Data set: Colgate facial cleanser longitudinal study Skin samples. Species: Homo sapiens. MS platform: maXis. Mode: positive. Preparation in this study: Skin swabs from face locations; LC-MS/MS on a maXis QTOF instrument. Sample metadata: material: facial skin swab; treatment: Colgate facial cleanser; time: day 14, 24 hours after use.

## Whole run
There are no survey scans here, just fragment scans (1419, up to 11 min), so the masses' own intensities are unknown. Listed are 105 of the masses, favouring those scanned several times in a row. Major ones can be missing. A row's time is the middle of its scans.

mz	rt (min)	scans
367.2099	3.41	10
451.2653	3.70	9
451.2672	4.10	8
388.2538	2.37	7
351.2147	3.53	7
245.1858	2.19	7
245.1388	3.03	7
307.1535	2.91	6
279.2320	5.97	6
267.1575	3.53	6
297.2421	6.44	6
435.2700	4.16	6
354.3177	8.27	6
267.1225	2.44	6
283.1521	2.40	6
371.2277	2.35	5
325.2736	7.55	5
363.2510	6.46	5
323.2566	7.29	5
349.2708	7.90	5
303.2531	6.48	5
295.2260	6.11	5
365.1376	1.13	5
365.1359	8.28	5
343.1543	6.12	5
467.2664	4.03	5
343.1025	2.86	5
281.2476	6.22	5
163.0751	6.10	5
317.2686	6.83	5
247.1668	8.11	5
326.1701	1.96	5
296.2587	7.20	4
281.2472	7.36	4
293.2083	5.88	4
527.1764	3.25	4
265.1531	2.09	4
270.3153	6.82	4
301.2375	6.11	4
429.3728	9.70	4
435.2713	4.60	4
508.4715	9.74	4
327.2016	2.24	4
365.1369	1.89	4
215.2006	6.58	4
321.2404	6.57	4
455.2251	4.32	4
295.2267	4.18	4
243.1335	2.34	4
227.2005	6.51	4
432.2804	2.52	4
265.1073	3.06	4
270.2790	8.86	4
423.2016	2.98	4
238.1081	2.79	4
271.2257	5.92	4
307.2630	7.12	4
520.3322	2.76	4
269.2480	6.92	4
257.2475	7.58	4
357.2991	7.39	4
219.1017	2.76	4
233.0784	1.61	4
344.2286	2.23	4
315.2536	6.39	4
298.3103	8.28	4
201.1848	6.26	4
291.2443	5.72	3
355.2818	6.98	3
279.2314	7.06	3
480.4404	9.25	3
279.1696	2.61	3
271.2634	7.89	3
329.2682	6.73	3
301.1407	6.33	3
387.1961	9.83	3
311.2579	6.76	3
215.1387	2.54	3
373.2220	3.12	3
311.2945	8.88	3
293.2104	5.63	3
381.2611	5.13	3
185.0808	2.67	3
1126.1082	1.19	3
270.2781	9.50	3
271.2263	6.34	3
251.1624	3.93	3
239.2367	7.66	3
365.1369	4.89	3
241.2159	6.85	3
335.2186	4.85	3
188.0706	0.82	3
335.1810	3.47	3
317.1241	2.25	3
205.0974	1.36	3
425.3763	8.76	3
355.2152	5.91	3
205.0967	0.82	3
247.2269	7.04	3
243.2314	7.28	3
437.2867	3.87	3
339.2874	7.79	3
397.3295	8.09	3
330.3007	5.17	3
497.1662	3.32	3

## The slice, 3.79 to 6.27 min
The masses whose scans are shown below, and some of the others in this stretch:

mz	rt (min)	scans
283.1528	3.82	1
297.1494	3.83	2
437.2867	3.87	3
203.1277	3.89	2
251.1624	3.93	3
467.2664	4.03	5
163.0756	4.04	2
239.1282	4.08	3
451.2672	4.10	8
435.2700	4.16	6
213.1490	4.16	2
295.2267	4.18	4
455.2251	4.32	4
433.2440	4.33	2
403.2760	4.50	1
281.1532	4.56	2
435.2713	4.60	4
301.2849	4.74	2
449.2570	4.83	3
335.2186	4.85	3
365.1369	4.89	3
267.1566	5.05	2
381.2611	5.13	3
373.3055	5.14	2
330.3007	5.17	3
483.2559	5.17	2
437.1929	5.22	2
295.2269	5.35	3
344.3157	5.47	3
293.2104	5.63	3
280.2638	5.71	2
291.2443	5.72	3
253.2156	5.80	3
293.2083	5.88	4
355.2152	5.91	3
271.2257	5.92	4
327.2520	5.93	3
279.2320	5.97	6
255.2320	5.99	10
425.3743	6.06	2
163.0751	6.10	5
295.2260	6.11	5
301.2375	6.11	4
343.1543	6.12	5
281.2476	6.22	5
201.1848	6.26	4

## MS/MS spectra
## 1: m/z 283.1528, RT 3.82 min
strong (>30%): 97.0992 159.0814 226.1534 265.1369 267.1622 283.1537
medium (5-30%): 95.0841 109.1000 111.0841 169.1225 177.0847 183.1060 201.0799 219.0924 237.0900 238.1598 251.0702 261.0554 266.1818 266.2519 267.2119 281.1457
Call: Best ion formula, uncertain: C15H23O5+. This spectrum alone may not be enough to confirm it. Much of the strong signal is not assigned to this ion.

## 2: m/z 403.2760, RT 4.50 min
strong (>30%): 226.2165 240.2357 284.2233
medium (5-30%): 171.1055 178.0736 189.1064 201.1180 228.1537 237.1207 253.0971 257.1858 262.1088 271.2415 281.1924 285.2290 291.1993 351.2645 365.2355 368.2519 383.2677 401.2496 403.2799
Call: Best ion formula, uncertain: C20H39N2O6+. This scan alone may not settle the call.

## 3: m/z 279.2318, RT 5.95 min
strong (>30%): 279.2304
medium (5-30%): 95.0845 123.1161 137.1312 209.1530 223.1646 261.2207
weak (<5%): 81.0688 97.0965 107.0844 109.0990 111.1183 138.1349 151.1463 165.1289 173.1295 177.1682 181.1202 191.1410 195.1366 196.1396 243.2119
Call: Ion formula C18H31O2+; adduct and structure open. Estimated probability 1.00. Likely class: Fatty Acyls.
Peak assignments: 279.2304 C18H31O2+ precursor | 261.2207 C18H29O+ loss of H2O | 243.2119 C18H27+ loss of 2 H2O | 209.1530 C13H21O2+ loss of C5H10 | 195.1366 C12H19O2+ loss of C6H12 | 137.1312 C10H17+ loss of C8H14O2 | 123.1161 C9H15+ loss of C9H16O2 | 107.0844 C8H11+ loss of C10H20O2 | 95.0845 C7H11+ loss of C11H20O2 | 81.0688 C6H9+ loss of C12H22O2

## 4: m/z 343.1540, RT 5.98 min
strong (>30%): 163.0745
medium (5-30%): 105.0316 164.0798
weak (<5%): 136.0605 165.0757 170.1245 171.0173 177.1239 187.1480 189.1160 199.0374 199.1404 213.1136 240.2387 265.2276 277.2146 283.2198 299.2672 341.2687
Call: Likely Di(propylene glycol) dibenzoate, CC(COCC(C)OC(=O)c1ccccc1)OC(=O)c1ccccc1 or a close isomer (C20H22O5, [M+H]+). This scan alone may not settle the call. Estimated probability 0.70.
Peak assignments: 163.0745 C10H11O2+ loss of C10H12O3
Possible structures for C20H22O5 [M+H]+ (probability): Di(propylene glycol) dibenzoate, CC(COCC(C)OC(=O)c1ccccc1)OC(=O)c1ccccc1, p=47% | 2-(2-benzoyloxypropoxy)propyl benzoate, CC(COC(=O)c1ccccc1)OCC(C)OC(=O)c1ccccc1, p=7% | 3-(3-benzoyloxypropoxy)propyl benzoate, O=C(OCCCOCCCOC(=O)c1ccccc1)c1ccccc1, p=7% | something else, p=39%

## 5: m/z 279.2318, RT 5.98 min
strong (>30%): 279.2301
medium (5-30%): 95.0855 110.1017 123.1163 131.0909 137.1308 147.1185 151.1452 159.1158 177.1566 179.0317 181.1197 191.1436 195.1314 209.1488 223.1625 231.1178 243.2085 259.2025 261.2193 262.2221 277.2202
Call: Ion formula C18H31O2+; adduct and structure open.

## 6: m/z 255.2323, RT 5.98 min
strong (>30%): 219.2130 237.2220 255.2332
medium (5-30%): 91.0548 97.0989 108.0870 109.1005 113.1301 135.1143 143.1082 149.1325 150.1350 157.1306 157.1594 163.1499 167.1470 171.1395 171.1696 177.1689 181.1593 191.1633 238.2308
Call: Ion formula C16H31O2+; adduct and structure open.

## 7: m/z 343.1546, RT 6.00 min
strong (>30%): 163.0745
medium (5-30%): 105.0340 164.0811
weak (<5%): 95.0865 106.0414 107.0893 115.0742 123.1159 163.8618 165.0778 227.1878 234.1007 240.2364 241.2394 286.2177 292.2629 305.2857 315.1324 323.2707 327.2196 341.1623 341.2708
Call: Likely Di(propylene glycol) dibenzoate, CC(COCC(C)OC(=O)c1ccccc1)OC(=O)c1ccccc1 (C20H22O5, [M+H]+). This scan alone may not settle the call. Estimated probability 0.74.
Peak assignments: 163.0745 C10H11O2+ (*CC(C)OC(=O)c1ccccc1) | 105.0340 C7H5O+ benzoyl
Possible structures for C20H22O5 [M+H]+ (probability): Di(propylene glycol) dibenzoate, CC(COCC(C)OC(=O)c1ccccc1)OC(=O)c1ccccc1, p=74% | 2-(2-benzoyloxypropoxy)propyl benzoate, CC(COC(=O)c1ccccc1)OCC(C)OC(=O)c1ccccc1, p=5% | something else, p=21%

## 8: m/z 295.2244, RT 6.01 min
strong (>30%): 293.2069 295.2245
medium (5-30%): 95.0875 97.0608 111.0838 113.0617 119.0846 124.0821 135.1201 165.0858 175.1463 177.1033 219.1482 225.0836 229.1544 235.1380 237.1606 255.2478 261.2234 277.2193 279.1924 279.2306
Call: Ion formula C18H31O3+; adduct and structure open. This scan alone may not settle the call. Much of the strong signal is not assigned to this ion.

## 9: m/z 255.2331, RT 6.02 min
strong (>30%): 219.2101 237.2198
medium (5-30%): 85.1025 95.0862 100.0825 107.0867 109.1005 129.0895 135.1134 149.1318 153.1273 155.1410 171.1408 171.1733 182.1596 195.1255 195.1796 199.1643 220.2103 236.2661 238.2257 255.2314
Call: Ion formula C16H31O2+; adduct and structure open.

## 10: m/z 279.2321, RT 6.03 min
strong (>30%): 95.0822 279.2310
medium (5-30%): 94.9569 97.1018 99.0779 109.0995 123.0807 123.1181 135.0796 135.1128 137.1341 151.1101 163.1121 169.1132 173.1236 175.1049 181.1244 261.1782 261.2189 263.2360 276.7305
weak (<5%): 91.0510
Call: Ion C18H31O2+, likely [M+H]+ of C18H30O2; structure open.

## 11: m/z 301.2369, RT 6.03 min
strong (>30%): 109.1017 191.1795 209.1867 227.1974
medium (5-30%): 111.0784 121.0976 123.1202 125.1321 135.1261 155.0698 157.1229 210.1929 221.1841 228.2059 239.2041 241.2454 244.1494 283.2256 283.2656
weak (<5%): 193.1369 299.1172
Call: Ion formula C17H33O4+; adduct and structure open. This scan alone may not settle the call. Estimated probability 0.95.
Peak assignments: 283.2256 C17H31O3+ loss of H2O | 191.1795 C14H23+ | 157.1229 C9H17O2+ loss of C8H16O2 | 155.0698 C8H11O3+ | 125.1321 C9H17+ loss of C8H16O4 | 109.1017 C8H13+ loss of C9H20O4

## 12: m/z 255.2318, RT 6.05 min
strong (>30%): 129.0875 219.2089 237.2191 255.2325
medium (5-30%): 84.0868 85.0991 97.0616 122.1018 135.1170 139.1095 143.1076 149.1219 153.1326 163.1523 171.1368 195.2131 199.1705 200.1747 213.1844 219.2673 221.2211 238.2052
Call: Ion C16H31O2+, likely [M+H]+ of C16H30O2; structure open.

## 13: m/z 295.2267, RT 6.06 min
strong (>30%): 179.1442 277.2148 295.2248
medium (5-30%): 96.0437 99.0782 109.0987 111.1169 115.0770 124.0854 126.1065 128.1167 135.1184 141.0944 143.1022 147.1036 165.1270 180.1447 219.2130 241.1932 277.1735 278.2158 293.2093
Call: Ion C18H31O3+, likely [M+H]+ of C18H30O3; structure open.

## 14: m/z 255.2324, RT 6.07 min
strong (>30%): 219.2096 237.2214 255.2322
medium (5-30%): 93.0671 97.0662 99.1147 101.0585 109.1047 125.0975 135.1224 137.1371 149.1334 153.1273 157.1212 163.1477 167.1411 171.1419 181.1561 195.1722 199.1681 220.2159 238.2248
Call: Ion C16H31O2+, likely [M+H]+ of C16H30O2; structure open. Estimated probability 0.70. Likely class: Lactones.
Peak assignments: 255.2322 C16H31O2+ precursor | 237.2214 C16H29O+ loss of H2O | 219.2096 C16H27+ loss of 2 H2O | 199.1681 C12H23O2+ loss of C4H8 | 157.1212 C9H17O2+ loss of C7H14 | 153.1273 C10H17O+ loss of C6H14O | 101.0585 C5H9O2+ loss of C11H22
Possible structures for C16H30O2 [M+H]+ (probability): 5-Dodecyldihydro-2(3H)-furanone, CCCCCCCCCCCCC1CCC(=O)O1, p=15% | something else, p=85%

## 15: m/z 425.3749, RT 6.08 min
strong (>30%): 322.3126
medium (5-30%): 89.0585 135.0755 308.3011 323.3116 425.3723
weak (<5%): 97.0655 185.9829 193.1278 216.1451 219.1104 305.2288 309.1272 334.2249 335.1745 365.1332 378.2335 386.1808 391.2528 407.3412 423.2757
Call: Ion C25H49N2O3+, likely [M+H]+ of C25H48N2O3; structure open. This scan alone may not settle the call. Estimated probability 0.89.
Peak assignments: 425.3723 C25H49N2O3+ precursor | 322.3126 C21H40NO+ loss of C4H9NO2 | 135.0755 C4H11N2O3+
Possible structures (probability): CCCCCCCCC=CCCCCCCCC(=O)NCCC[N+](C)(C)CC(=O)[O-] as [M+H]+, p=34% | CCCCCCCCC=CCCCCCCCC(=O)NCCC[N+](C)(C)CC(=O)O as [M]+, p=17% | CCCCCCC=CCCCCCCCCCC(=O)NCCC[N+](C)(C)CC(=O)[O-] as [M+H]+, p=5% | something else, p=44%

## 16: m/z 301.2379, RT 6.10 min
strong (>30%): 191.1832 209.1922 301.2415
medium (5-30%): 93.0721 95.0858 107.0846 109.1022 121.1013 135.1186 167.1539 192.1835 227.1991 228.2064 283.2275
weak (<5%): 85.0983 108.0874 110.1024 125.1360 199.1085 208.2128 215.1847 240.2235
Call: Ion formula C17H33O4+; adduct and structure open. This scan alone may not settle the call. Much of the strong signal is not assigned to this ion.

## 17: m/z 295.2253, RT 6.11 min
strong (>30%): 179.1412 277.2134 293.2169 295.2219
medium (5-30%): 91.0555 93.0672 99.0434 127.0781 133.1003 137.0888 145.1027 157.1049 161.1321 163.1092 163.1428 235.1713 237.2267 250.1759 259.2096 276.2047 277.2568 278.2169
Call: Neutral losses: H2O to 277.2134. Fragments with one fitting formula: 161.1321 C12H17+, 91.0555 C7H7+. Commonly read as 91.0555 (benzyl or tropylium), though other structures fit.

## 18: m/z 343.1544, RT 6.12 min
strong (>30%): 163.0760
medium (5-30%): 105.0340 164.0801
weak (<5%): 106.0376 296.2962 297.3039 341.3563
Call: Tentatively Di(propylene glycol) dibenzoate, CC(COCC(C)OC(=O)c1ccccc1)OC(=O)c1ccccc1 (C20H22O5, [M+H]+). Estimated probability 0.61. Likely class: Benzene and substituted derivatives.
Peak assignments: 163.0760 C10H11O2+ loss of C10H12O3 | 105.0340 C7H5O+
Possible structures for C20H22O5 [M+H]+ (probability): Di(propylene glycol) dibenzoate, CC(COCC(C)OC(=O)c1ccccc1)OC(=O)c1ccccc1, p=61% | 2-(2-benzoyloxypropoxy)propyl benzoate, CC(COC(=O)c1ccccc1)OCC(C)OC(=O)c1ccccc1, p=11% | 3-(3-benzoyloxypropoxy)propyl benzoate, O=C(OCCCOCCCOC(=O)c1ccccc1)c1ccccc1, p=10% | 2-(1-benzoyloxypropan-2-yloxy)propyl benzoate, CC(COC(=O)c1ccccc1)OC(C)COC(=O)c1ccccc1, p=9% | something else, p=9%

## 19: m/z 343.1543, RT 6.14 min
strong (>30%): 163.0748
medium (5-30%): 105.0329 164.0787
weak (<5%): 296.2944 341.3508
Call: Tentatively Di(propylene glycol) dibenzoate, CC(COCC(C)OC(=O)c1ccccc1)OC(=O)c1ccccc1 (C20H22O5, [M+H]+). Estimated probability 0.61. Likely class: Benzene and substituted derivatives.
Peak assignments: 163.0748 C10H11O2+ loss of C10H12O3 | 105.0329 C7H5O+
Possible structures for C20H22O5 [M+H]+ (probability): Di(propylene glycol) dibenzoate, CC(COCC(C)OC(=O)c1ccccc1)OC(=O)c1ccccc1, p=61% | 2-(2-benzoyloxypropoxy)propyl benzoate, CC(COC(=O)c1ccccc1)OCC(C)OC(=O)c1ccccc1, p=11% | 3-(3-benzoyloxypropoxy)propyl benzoate, O=C(OCCCOCCCOC(=O)c1ccccc1)c1ccccc1, p=10% | 2-(1-benzoyloxypropan-2-yloxy)propyl benzoate, CC(COC(=O)c1ccccc1)OC(C)COC(=O)c1ccccc1, p=9% | something else, p=9%

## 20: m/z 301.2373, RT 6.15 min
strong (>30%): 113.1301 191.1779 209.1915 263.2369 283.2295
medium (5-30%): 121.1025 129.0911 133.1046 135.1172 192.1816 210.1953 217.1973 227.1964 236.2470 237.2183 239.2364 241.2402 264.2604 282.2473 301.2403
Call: A weak lead: MG 14:1, C17H32O4, [M+H]+.

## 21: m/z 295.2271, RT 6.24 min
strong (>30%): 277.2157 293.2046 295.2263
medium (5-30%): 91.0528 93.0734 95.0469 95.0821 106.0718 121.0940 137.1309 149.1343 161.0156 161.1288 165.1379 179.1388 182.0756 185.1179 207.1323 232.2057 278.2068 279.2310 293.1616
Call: Ion formula C18H31O3+; adduct and structure open. Estimated probability 0.97.
Peak assignments: 295.2263 C18H31O3+ precursor | 277.2157 C18H29O2+ loss of H2O | 185.1179 C10H17O3+ loss of C8H14 | 91.0528 C7H7+

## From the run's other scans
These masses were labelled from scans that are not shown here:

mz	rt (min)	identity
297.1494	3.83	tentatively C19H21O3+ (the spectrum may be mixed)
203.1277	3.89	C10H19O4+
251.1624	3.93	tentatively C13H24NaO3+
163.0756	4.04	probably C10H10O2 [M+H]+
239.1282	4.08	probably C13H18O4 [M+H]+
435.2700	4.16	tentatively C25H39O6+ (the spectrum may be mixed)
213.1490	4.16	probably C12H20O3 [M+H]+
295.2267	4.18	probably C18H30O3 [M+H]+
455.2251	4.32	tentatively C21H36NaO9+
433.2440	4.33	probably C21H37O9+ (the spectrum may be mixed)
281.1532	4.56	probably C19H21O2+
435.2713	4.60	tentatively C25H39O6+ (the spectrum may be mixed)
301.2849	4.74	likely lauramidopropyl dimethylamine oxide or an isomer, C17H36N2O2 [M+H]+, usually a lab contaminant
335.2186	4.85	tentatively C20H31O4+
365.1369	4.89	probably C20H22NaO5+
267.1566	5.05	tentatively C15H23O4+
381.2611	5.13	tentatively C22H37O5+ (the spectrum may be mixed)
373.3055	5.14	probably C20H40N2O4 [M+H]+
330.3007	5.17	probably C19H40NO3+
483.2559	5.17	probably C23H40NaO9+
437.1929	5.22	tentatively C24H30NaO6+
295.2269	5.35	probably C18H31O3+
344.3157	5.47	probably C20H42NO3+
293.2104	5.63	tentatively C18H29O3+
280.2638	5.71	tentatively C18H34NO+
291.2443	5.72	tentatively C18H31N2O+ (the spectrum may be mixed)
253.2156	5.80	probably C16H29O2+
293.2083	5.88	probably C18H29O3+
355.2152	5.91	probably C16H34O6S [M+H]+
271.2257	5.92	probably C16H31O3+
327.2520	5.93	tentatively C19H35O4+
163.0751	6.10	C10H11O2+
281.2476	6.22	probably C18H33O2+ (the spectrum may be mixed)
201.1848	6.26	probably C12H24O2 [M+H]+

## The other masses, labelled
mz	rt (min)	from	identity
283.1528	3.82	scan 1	tentatively C15H23O5+ (the spectrum may be mixed)
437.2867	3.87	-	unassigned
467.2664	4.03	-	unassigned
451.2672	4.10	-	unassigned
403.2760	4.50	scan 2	tentatively C20H39N2O6+
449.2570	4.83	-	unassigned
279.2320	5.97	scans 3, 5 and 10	probably C18H30O2 [M+H]+
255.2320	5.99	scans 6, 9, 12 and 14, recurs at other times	probably C16H30O2 [M+H]+ (perhaps background, or a peak's tail)
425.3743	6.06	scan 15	probably C25H48N2O3 [M+H]+
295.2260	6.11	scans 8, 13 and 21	probably C18H30O3 [M+H]+
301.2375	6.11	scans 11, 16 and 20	tentatively MG 14:1, C17H32O4 [M+H]+
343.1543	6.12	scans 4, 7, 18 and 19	likely Di(propylene glycol) dibenzoate or an isomer, C20H22O5 [M+H]+, usually a lab contaminant